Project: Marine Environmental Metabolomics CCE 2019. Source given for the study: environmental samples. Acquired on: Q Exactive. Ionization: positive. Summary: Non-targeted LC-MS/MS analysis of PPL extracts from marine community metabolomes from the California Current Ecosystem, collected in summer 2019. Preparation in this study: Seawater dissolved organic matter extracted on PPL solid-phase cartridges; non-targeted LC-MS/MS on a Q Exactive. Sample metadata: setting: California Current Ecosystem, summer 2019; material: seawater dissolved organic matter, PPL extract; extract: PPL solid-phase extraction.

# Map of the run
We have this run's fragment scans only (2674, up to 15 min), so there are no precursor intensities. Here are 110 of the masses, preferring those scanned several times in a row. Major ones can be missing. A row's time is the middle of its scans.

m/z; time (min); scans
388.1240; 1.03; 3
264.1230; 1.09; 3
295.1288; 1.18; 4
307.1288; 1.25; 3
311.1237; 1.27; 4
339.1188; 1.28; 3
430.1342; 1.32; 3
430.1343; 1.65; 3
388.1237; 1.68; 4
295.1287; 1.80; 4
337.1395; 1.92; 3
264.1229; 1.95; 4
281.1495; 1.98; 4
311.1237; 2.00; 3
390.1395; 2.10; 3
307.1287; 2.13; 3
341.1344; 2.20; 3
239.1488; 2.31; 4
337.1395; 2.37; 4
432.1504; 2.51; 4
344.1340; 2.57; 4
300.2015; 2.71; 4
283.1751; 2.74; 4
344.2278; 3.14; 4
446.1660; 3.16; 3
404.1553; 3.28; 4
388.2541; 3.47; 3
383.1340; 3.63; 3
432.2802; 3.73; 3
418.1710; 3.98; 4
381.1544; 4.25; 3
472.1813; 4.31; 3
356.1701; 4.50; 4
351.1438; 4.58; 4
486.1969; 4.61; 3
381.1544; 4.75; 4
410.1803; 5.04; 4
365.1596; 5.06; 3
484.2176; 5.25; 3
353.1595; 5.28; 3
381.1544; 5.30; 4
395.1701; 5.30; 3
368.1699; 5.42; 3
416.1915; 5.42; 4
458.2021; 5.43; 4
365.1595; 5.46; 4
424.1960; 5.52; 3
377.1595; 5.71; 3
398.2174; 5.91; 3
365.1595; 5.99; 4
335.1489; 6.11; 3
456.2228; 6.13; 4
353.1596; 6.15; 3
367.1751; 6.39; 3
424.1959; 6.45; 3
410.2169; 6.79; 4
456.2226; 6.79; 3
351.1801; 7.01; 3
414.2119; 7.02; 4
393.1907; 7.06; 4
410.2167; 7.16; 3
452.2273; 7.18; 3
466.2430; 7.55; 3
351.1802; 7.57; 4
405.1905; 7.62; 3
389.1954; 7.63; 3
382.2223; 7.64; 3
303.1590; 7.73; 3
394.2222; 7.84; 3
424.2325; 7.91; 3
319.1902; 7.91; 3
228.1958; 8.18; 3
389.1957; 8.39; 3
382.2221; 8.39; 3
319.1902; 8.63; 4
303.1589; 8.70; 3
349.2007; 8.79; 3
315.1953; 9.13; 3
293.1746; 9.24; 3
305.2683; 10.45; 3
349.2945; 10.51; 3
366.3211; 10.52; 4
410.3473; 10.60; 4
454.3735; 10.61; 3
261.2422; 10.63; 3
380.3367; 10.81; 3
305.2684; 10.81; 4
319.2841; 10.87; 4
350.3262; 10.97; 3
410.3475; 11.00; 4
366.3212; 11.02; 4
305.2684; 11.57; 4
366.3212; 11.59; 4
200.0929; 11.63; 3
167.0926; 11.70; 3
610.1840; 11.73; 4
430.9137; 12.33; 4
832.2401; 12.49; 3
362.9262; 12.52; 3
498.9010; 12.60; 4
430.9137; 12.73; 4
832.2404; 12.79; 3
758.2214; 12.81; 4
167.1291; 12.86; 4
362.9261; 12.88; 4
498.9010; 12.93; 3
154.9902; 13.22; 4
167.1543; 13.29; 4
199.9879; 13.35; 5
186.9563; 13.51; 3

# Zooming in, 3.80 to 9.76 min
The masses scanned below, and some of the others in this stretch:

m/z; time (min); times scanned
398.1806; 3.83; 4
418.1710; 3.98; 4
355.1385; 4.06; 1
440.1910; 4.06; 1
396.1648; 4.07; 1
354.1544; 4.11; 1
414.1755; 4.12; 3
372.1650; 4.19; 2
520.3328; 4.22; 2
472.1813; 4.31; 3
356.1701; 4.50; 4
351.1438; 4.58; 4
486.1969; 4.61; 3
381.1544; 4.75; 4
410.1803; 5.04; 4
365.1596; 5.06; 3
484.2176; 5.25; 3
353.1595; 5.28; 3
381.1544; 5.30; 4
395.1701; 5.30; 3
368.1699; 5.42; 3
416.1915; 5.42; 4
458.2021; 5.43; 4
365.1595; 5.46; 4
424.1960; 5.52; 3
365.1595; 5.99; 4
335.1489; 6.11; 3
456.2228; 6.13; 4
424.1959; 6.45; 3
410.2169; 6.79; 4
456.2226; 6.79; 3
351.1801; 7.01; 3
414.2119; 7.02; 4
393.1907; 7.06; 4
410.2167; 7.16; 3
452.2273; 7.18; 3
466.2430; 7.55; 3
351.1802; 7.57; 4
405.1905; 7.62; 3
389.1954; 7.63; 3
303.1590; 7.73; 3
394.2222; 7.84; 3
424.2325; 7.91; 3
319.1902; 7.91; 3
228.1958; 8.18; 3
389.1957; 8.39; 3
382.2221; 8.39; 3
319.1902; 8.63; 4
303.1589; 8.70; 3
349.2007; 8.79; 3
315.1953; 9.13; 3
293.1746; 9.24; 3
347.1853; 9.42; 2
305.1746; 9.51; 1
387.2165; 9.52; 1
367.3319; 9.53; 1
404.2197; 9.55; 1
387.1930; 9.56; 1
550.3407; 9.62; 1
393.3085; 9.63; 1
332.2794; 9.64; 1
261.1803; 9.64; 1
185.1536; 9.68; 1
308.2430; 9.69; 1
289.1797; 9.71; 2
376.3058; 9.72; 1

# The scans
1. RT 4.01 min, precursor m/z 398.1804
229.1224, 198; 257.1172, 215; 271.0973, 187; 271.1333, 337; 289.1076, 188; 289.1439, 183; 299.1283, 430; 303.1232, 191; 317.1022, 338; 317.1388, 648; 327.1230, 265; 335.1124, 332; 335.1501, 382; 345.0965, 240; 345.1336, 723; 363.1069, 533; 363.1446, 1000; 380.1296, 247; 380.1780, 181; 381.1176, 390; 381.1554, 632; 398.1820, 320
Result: C19H28NO8+; most likely C19H24O8 as [M+NH4]+. No structure assigned. (p = 0.99).
Peak assignments:
398.1820 precursor
381.1554 C19H25O8+
363.1446 C19H23O7+
345.1336 C19H21O6+
335.1501 C18H23O6+
335.1124 C17H19O7+
327.1230 C19H19O5+
317.1388 C18H21O5+
317.1022 C17H17O6+
303.1232 C17H19O5+
299.1283 C18H19O4+
289.1439 C17H21O4+
289.1076 C16H17O5+
271.1333 C17H19O3+
271.0973 C16H15O4+
257.1172 C16H17O3+
229.1224 C15H17O2+

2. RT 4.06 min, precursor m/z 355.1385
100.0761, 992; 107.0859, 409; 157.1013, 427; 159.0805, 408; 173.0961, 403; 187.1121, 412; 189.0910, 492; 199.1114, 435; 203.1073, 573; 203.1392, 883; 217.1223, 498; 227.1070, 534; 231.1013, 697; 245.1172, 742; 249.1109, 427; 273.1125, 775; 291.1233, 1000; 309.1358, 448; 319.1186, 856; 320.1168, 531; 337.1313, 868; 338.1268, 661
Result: C17H23O8+; most likely C17H22O8 as [M+H]+. No structure assigned. (p = 0.95).
Peak assignments:
319.1186 C17H19O6+
291.1233 C16H19O5+
273.1125 C16H17O4+
245.1172 C15H17O3+
231.1013 C14H15O3+
227.1070 C15H15O2+
217.1223 C14H17O2+
203.1073 C13H15O2+
199.1114 C14H15O+
189.0910 C12H13O2+
187.1121 C13H15O+
159.0805 C11H11O+
157.1013 C12H13+
107.0859 C8H11+

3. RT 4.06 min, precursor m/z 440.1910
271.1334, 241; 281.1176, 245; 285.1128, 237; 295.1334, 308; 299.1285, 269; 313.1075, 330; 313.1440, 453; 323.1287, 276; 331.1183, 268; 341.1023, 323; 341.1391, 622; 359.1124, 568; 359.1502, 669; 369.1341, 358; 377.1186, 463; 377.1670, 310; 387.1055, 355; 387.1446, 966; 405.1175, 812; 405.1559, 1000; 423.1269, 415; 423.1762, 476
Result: C21H30NO9+; most likely C21H26O9 as [M+NH4]+. No structure assigned. (p = 0.93).
Peak assignments:
405.1559 C21H25O8+
387.1446 C21H23O7+
369.1341 C21H21O6+
359.1502 C20H23O6+
359.1124 C19H19O7+
341.1391 C20H21O5+
341.1023 C19H17O6+
331.1183 C18H19O6+
323.1287 C20H19O4+
313.1440 C19H21O4+
313.1075 C18H17O5+
299.1285 C18H19O4+
295.1334 C19H19O3+
281.1176 C18H17O3+
271.1334 C17H19O3+

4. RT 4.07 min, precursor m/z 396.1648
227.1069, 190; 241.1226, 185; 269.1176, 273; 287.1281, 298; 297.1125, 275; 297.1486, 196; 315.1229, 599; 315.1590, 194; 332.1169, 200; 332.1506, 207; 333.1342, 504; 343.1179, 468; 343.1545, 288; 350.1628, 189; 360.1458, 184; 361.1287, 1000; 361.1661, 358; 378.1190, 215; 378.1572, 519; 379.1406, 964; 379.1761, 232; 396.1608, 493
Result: Ion formula C19H26NO8+; adduct and structure open. (p = 0.99).
Peak assignments:
379.1406 C19H23O8+
378.1572 C19H24NO7+
361.1287 C19H21O7+
360.1458 C19H22NO6+
343.1179 C19H19O6+
333.1342 C18H21O6+
332.1506 C18H22NO5+
315.1229 C18H19O5+
297.1125 C18H17O4+
287.1281 C17H19O4+
269.1176 C17H17O3+
241.1226 C16H17O2+
227.1069 C15H15O2+

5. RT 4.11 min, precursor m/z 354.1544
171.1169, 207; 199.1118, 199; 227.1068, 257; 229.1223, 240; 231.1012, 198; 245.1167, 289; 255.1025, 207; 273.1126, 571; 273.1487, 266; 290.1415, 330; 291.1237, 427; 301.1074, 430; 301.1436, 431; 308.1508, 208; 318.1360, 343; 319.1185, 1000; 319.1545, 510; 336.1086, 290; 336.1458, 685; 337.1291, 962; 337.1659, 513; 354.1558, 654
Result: Ion formula C17H24NO7+; adduct and structure open. (p = 1.00).
Peak assignments:
354.1558 precursor
337.1291 C17H21O7+
336.1458 C17H22NO6+
319.1185 C17H19O6+
308.1508 C16H22NO5+
301.1074 C17H17O5+
291.1237 C16H19O5+
273.1126 C16H17O4+
255.1025 C16H15O3+
229.1223 C15H17O2+
227.1068 C15H15O2+
199.1118 C14H15O+
171.1169 C13H15+

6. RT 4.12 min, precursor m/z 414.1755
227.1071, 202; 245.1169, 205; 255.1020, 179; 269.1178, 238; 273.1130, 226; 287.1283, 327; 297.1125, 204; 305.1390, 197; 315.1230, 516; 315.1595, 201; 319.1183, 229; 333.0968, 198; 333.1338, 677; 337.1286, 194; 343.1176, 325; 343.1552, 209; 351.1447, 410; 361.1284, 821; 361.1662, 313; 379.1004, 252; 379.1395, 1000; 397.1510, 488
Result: C19H28NO9+; most likely C19H24O9 as [M+NH4]+. No structure assigned. (p = 0.99).
Peak assignments:
397.1510 C19H25O9+
379.1395 C19H23O8+
361.1284 C19H21O7+
351.1447 C18H23O7+
343.1176 C19H19O6+
337.1286 C17H21O7+
333.1338 C18H21O6+
333.0968 C17H17O7+
319.1183 C17H19O6+
315.1230 C18H19O5+
305.1390 C17H21O5+
297.1125 C18H17O4+
287.1283 C17H19O4+
273.1130 C16H17O4+
269.1178 C17H17O3+
255.1020 C16H15O3+
227.1071 C15H15O2+

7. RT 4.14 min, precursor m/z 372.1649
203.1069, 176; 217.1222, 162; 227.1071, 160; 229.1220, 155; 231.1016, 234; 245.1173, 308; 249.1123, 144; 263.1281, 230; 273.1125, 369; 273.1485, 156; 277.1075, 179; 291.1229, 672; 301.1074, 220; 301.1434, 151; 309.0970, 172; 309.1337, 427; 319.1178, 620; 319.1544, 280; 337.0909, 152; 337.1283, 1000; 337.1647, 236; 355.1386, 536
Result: C17H26NO8+; most likely C17H22O8 as [M+NH4]+. No structure assigned. (p = 0.97).
Peak assignments:
355.1386 C17H23O8+
337.1283 C17H21O7+
319.1178 C17H19O6+
309.1337 C16H21O6+
309.0970 C15H17O7+
301.1074 C17H17O5+
291.1229 C16H19O5+
277.1075 C15H17O5+
273.1125 C16H17O4+
263.1281 C15H19O4+
249.1123 C14H17O4+
245.1173 C15H17O3+
231.1016 C14H15O3+
227.1071 C15H15O2+
217.1222 C14H17O2+
203.1069 C13H15O2+

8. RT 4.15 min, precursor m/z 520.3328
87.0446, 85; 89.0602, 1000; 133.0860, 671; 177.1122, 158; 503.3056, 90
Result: Putatively undecaethylene glycol (C22H46O12, [M+NH4]+): OCCOCCOCCOCCOCCOCCOCCOCCOCCOCCOCCO. Class: Organooxygen compounds.
Peak assignments:
177.1122 C8H17O4+ (*CCOCCOCCOCCO)
133.0860 C6H13O3+ (*CCOCCOCCO)
89.0602 C4H9O2+ (*CCOCCO)
87.0446 C4H7O2+

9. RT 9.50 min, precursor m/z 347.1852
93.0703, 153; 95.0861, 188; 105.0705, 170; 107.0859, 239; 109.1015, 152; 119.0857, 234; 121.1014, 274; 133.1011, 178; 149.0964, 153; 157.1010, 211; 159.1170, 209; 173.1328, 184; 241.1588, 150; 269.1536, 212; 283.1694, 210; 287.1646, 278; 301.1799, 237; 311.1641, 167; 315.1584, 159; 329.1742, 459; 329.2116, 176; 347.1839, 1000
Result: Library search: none. No confident formula. Mass differences fit 2 H2O to 311.1641, CH2O2 to 301.1799, C2H4O2 to 287.1646, CH2O2 + H2O to 283.1694. Small ions: 173.1328 C13H17+, 159.1170 C12H15+, 149.0964 C10H13O+, 133.1011 C10H13+, 121.1014 C9H13+, 119.0857 C9H11+, 109.1015 C8H13+, 107.0859 C8H11+, 105.0705 C8H9+, 95.0861 C7H11+, 93.0703 C7H9+.

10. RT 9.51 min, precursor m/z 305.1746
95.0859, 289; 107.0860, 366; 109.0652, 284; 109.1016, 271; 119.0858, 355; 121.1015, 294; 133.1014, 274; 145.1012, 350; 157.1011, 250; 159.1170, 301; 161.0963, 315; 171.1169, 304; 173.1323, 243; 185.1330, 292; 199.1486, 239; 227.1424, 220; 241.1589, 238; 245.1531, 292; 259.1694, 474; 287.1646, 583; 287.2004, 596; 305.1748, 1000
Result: Ion formula C18H25O4+; adduct and structure open. (p = 1.00).
Peak assignments:
305.1748 precursor
287.1646 C18H23O3+
259.1694 C17H23O2+
241.1589 C17H21O+
199.1486 C15H19+
185.1330 C14H17+
173.1323 C13H17+
171.1169 C13H15+
161.0963 C11H13O+
159.1170 C12H15+
157.1011 C12H13+
133.1014 C10H13+
121.1015 C9H13+
119.0858 C9H11+
109.1016 C8H13+
109.0652 C7H9O+
107.0860 C8H11+
95.0859 C7H11+

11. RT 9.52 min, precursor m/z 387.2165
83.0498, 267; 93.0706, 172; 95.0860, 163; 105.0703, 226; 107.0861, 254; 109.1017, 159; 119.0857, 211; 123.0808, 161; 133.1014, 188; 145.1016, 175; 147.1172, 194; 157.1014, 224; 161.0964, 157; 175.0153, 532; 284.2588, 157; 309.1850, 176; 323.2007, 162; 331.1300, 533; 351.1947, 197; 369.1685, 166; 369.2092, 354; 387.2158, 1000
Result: C23H31O5+; most likely C23H30O5 as [M+H]+. No structure assigned. (p = 0.71).
Peak assignments:
387.2158 precursor
323.2007 C22H27O2+
309.1850 C21H25O2+
161.0964 C11H13O+
157.1014 C12H13+
147.1172 C11H15+
133.1014 C10H13+
123.0808 C8H11O+
119.0857 C9H11+
109.1017 C8H13+
107.0861 C8H11+
105.0703 C8H9+
95.0860 C7H11+
93.0706 C7H9+
83.0498 C5H7O+

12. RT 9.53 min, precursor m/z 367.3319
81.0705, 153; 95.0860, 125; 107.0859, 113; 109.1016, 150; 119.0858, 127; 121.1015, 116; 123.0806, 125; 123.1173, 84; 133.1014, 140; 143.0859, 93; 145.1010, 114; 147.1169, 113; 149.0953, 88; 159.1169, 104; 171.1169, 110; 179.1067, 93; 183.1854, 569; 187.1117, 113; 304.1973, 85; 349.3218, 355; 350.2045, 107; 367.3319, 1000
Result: Best ion formula, uncertain: C22H43N2O2+. (p = 0.57).
Peak assignments:
367.3319 precursor
349.3218 C22H41N2O+
187.1117 C13H15O+
183.1854 C11H23N2+
179.1067 C11H15O2+
171.1169 C13H15+
159.1169 C12H15+
147.1169 C11H15+
143.0859 C11H11+
133.1014 C10H13+
123.1173 C9H15+
123.0806 C8H11O+
121.1015 C9H13+
119.0858 C9H11+
109.1016 C8H13+
107.0859 C8H11+
95.0860 C7H11+
81.0705 C6H9+

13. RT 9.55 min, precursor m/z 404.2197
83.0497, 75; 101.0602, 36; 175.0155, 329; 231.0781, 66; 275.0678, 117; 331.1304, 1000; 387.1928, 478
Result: Reads as metal adduct ion. (p = 0.57)

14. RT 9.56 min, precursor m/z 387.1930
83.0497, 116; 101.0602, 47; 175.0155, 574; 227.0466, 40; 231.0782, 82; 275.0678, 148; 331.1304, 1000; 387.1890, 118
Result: Best ion formula, uncertain: C21H27N2O5+. (p = 0.75).
Peak assignments:
387.1890 precursor
331.1304 C17H19N2O5+
275.0678 C13H11N2O5+
101.0602 C5H9O2+
83.0497 C5H7O+

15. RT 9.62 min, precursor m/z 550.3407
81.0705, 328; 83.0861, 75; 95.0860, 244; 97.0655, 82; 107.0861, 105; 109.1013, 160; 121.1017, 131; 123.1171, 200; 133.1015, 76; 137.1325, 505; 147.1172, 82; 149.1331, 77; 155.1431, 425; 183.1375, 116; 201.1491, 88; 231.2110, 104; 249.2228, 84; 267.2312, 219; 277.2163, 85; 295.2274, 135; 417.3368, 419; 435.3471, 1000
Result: C27H52NO8S+; most likely C27H48O8S as [M+NH4]+. No structure assigned. (p = 0.88).
Peak assignments:
295.2274 C18H31O3+
277.2163 C18H29O2+
249.2228 C17H29O+
231.2110 C17H27+
201.1491 C11H21O3+
155.1431 C10H19O+
149.1331 C11H17+
147.1172 C11H15+
137.1325 C10H17+
133.1015 C10H13+
123.1171 C9H15+
121.1017 C9H13+
109.1013 C8H13+
107.0861 C8H11+
97.0655 C6H9O+
95.0860 C7H11+
83.0861 C6H11+
81.0705 C6H9+

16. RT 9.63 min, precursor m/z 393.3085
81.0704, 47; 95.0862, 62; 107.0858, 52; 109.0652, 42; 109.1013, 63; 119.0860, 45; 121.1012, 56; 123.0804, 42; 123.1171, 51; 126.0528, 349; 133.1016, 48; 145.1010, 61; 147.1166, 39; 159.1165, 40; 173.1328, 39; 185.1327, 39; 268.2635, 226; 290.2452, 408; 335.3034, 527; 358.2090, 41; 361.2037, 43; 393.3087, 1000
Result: Tentatively Myristamidopropyl betaine, CCCCCCCCCCCCCC(=O)NCCC[N+](C)(C)CC(=O)[O-] or a related isomer (C21H42N2O3, [M+Na]+). This scan alone may not settle the call. (p = 0.62).
Peak assignments:
393.3087 precursor
335.3034 C19H40N2NaO+
268.2635 C17H34NO+
185.1327 C14H17+
173.1328 C13H17+
159.1165 C12H15+
147.1166 C11H15+
133.1016 C10H13+
126.0528 C4H9NNaO2+
123.1171 C9H15+
123.0804 C8H11O+
121.1012 C9H13+
119.0860 C9H11+
109.1013 C8H13+
109.0652 C7H9O+
107.0858 C8H11+
95.0862 C7H11+
81.0704 C6H9+

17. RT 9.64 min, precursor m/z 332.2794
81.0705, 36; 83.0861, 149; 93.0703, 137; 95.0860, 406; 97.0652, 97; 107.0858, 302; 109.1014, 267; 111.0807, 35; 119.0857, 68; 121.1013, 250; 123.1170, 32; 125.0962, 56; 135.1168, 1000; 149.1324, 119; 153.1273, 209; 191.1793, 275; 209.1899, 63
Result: C18H38NO4+; most likely C18H34O4 as [M+NH4]+. No structure assigned. (p = 0.89).
Candidates for C18H34O4 [M+NH4]+, with the chance of each:
CC(C)CC(C)(C#CC(C)(CC(C)C)OCCO)OCCO 29%
none of these 71%
Peak assignments:
153.1273 C10H17O+
149.1324 C11H17+
135.1168 C10H15+
125.0962 C8H13O+
121.1013 C9H13+
119.0857 C9H11+
109.1014 C8H13+
107.0858 C8H11+
97.0652 C6H9O+
95.0860 C7H11+
93.0703 C7H9+
83.0861 C6H11+

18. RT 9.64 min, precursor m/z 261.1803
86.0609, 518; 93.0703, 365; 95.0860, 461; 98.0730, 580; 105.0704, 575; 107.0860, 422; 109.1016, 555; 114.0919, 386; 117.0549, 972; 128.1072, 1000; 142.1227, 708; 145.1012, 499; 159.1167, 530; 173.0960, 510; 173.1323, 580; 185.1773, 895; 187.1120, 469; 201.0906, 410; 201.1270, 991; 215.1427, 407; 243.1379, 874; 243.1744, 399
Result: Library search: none. No confident formula. Small ions: 142.1227 C8H16NO+, 128.1072 C7H14NO+, 117.0549 C5H9O3+, 114.0919 C6H12NO+, 109.1016 C8H13+, 95.0860 C7H11+, 86.0609 C4H8NO+.

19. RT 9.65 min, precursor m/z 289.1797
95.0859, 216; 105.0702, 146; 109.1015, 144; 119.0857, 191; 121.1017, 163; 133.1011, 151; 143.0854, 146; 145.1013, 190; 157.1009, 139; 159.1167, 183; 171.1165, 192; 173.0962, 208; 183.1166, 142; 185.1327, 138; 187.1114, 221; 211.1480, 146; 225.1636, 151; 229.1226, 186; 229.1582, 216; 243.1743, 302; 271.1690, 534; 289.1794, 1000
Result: Ion formula C18H25O3+; adduct and structure open. (p = 1.00).
Peak assignments:
289.1794 precursor
243.1743 C17H23O+
229.1226 C15H17O2+
225.1636 C17H21+
211.1480 C16H19+
187.1114 C13H15O+
185.1327 C14H17+
183.1166 C14H15+
171.1165 C13H15+
159.1167 C12H15+
157.1009 C12H13+
143.0854 C11H11+
133.1011 C10H13+
121.1017 C9H13+
119.0857 C9H11+
109.1015 C8H13+
105.0702 C8H9+
95.0859 C7H11+

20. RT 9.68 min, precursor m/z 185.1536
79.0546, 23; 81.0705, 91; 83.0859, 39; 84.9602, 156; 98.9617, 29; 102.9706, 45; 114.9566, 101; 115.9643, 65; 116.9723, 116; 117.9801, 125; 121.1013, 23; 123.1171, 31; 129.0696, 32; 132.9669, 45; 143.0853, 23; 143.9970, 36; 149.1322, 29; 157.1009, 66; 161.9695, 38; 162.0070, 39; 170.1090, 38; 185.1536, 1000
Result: C11H21O2+; most likely C11H20O2 as [M+H]+. No structure assigned.

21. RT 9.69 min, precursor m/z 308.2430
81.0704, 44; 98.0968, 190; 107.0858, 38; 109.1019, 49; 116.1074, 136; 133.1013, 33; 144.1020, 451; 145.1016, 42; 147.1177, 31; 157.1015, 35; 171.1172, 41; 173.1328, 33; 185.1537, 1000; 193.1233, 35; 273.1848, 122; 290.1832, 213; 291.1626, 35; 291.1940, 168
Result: Ion formula C15H34NO5+; adduct and structure open. This ion alone may not settle the call. Some main peaks are unassigned, so the spectrum may be mixed.

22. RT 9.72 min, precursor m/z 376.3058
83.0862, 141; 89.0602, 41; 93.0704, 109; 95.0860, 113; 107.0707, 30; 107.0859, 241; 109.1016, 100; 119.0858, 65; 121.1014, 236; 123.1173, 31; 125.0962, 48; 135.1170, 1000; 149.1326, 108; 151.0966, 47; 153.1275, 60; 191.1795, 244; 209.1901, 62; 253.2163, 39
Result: C20H42NO5+; most likely C20H38O5 as [M+NH4]+. No structure assigned. (p = 0.88).
Peak assignments:
191.1795 C14H23+
153.1275 C10H17O+
151.0966 C6H15O4+
149.1326 C11H17+
135.1170 C10H15+
125.0962 C8H13O+
121.1014 C9H13+
119.0858 C9H11+
109.1016 C8H13+
107.0859 C8H11+
95.0860 C7H11+
93.0704 C7H9+
83.0862 C6H11+

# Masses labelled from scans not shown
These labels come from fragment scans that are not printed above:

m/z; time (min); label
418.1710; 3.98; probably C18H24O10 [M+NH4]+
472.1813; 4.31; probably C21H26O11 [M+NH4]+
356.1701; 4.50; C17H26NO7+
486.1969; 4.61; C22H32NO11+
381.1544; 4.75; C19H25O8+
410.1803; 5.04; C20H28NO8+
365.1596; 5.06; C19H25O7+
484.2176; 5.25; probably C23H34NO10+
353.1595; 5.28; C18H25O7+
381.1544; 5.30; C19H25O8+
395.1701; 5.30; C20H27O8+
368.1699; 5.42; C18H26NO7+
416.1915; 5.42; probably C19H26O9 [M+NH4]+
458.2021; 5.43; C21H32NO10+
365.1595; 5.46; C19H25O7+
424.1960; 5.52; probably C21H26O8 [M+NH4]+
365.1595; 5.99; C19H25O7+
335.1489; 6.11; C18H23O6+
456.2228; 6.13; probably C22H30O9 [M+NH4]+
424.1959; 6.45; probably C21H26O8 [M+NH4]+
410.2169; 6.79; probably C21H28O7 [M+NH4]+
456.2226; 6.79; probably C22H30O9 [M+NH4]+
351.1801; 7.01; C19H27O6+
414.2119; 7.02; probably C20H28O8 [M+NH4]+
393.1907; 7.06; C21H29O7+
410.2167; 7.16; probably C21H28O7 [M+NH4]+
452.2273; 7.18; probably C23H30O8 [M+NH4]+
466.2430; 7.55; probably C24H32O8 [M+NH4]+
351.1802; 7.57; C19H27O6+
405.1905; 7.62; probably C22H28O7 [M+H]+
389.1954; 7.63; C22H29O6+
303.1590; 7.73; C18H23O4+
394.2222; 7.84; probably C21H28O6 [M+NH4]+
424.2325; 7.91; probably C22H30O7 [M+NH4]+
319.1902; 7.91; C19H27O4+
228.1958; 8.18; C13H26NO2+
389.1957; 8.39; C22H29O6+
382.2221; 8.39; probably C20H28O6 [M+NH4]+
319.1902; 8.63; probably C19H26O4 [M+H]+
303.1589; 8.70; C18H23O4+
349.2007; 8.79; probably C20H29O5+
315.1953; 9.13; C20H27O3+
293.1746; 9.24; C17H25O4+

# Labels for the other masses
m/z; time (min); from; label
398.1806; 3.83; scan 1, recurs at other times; probably C19H24O8 [M+NH4]+ (perhaps background, or a peak's tail)
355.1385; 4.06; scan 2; probably C17H22O8 [M+H]+
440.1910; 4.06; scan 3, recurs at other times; probably C21H26O9 [M+NH4]+ (perhaps background, or a peak's tail)
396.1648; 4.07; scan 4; C19H26NO8+
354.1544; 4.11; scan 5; C17H24NO7+
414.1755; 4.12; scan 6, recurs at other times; probably C19H24O9 [M+NH4]+ (perhaps background, or a peak's tail)
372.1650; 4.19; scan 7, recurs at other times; probably C17H22O8 [M+NH4]+ (perhaps background, or a peak's tail)
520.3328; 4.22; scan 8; putatively undecaethylene glycol, C22H46O12 [M+NH4]+, usually a lab contaminant
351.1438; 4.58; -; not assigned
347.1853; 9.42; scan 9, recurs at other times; not assigned (perhaps background, or a peak's tail)
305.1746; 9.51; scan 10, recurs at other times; C18H25O4+ (perhaps background, or a peak's tail)
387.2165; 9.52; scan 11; probably C23H30O5 [M+H]+
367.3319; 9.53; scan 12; tentatively C22H43N2O2+
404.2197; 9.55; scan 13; probably a metal adduct ion
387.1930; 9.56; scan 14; tentatively C21H27N2O5+
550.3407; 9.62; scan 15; probably C27H48O8S [M+NH4]+
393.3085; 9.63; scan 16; tentatively Myristamidopropyl betaine or an isomer, C21H42N2O3 [M+Na]+, usually a lab contaminant
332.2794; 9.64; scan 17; probably C18H34O4 [M+NH4]+
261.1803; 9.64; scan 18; not assigned
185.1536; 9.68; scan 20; probably C11H20O2 [M+H]+
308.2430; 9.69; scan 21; probably C15H34NO5+ (the spectrum may be mixed)
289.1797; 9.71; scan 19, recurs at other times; C18H25O3+ (perhaps background, or a peak's tail)
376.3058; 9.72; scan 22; probably C20H38O5 [M+NH4]+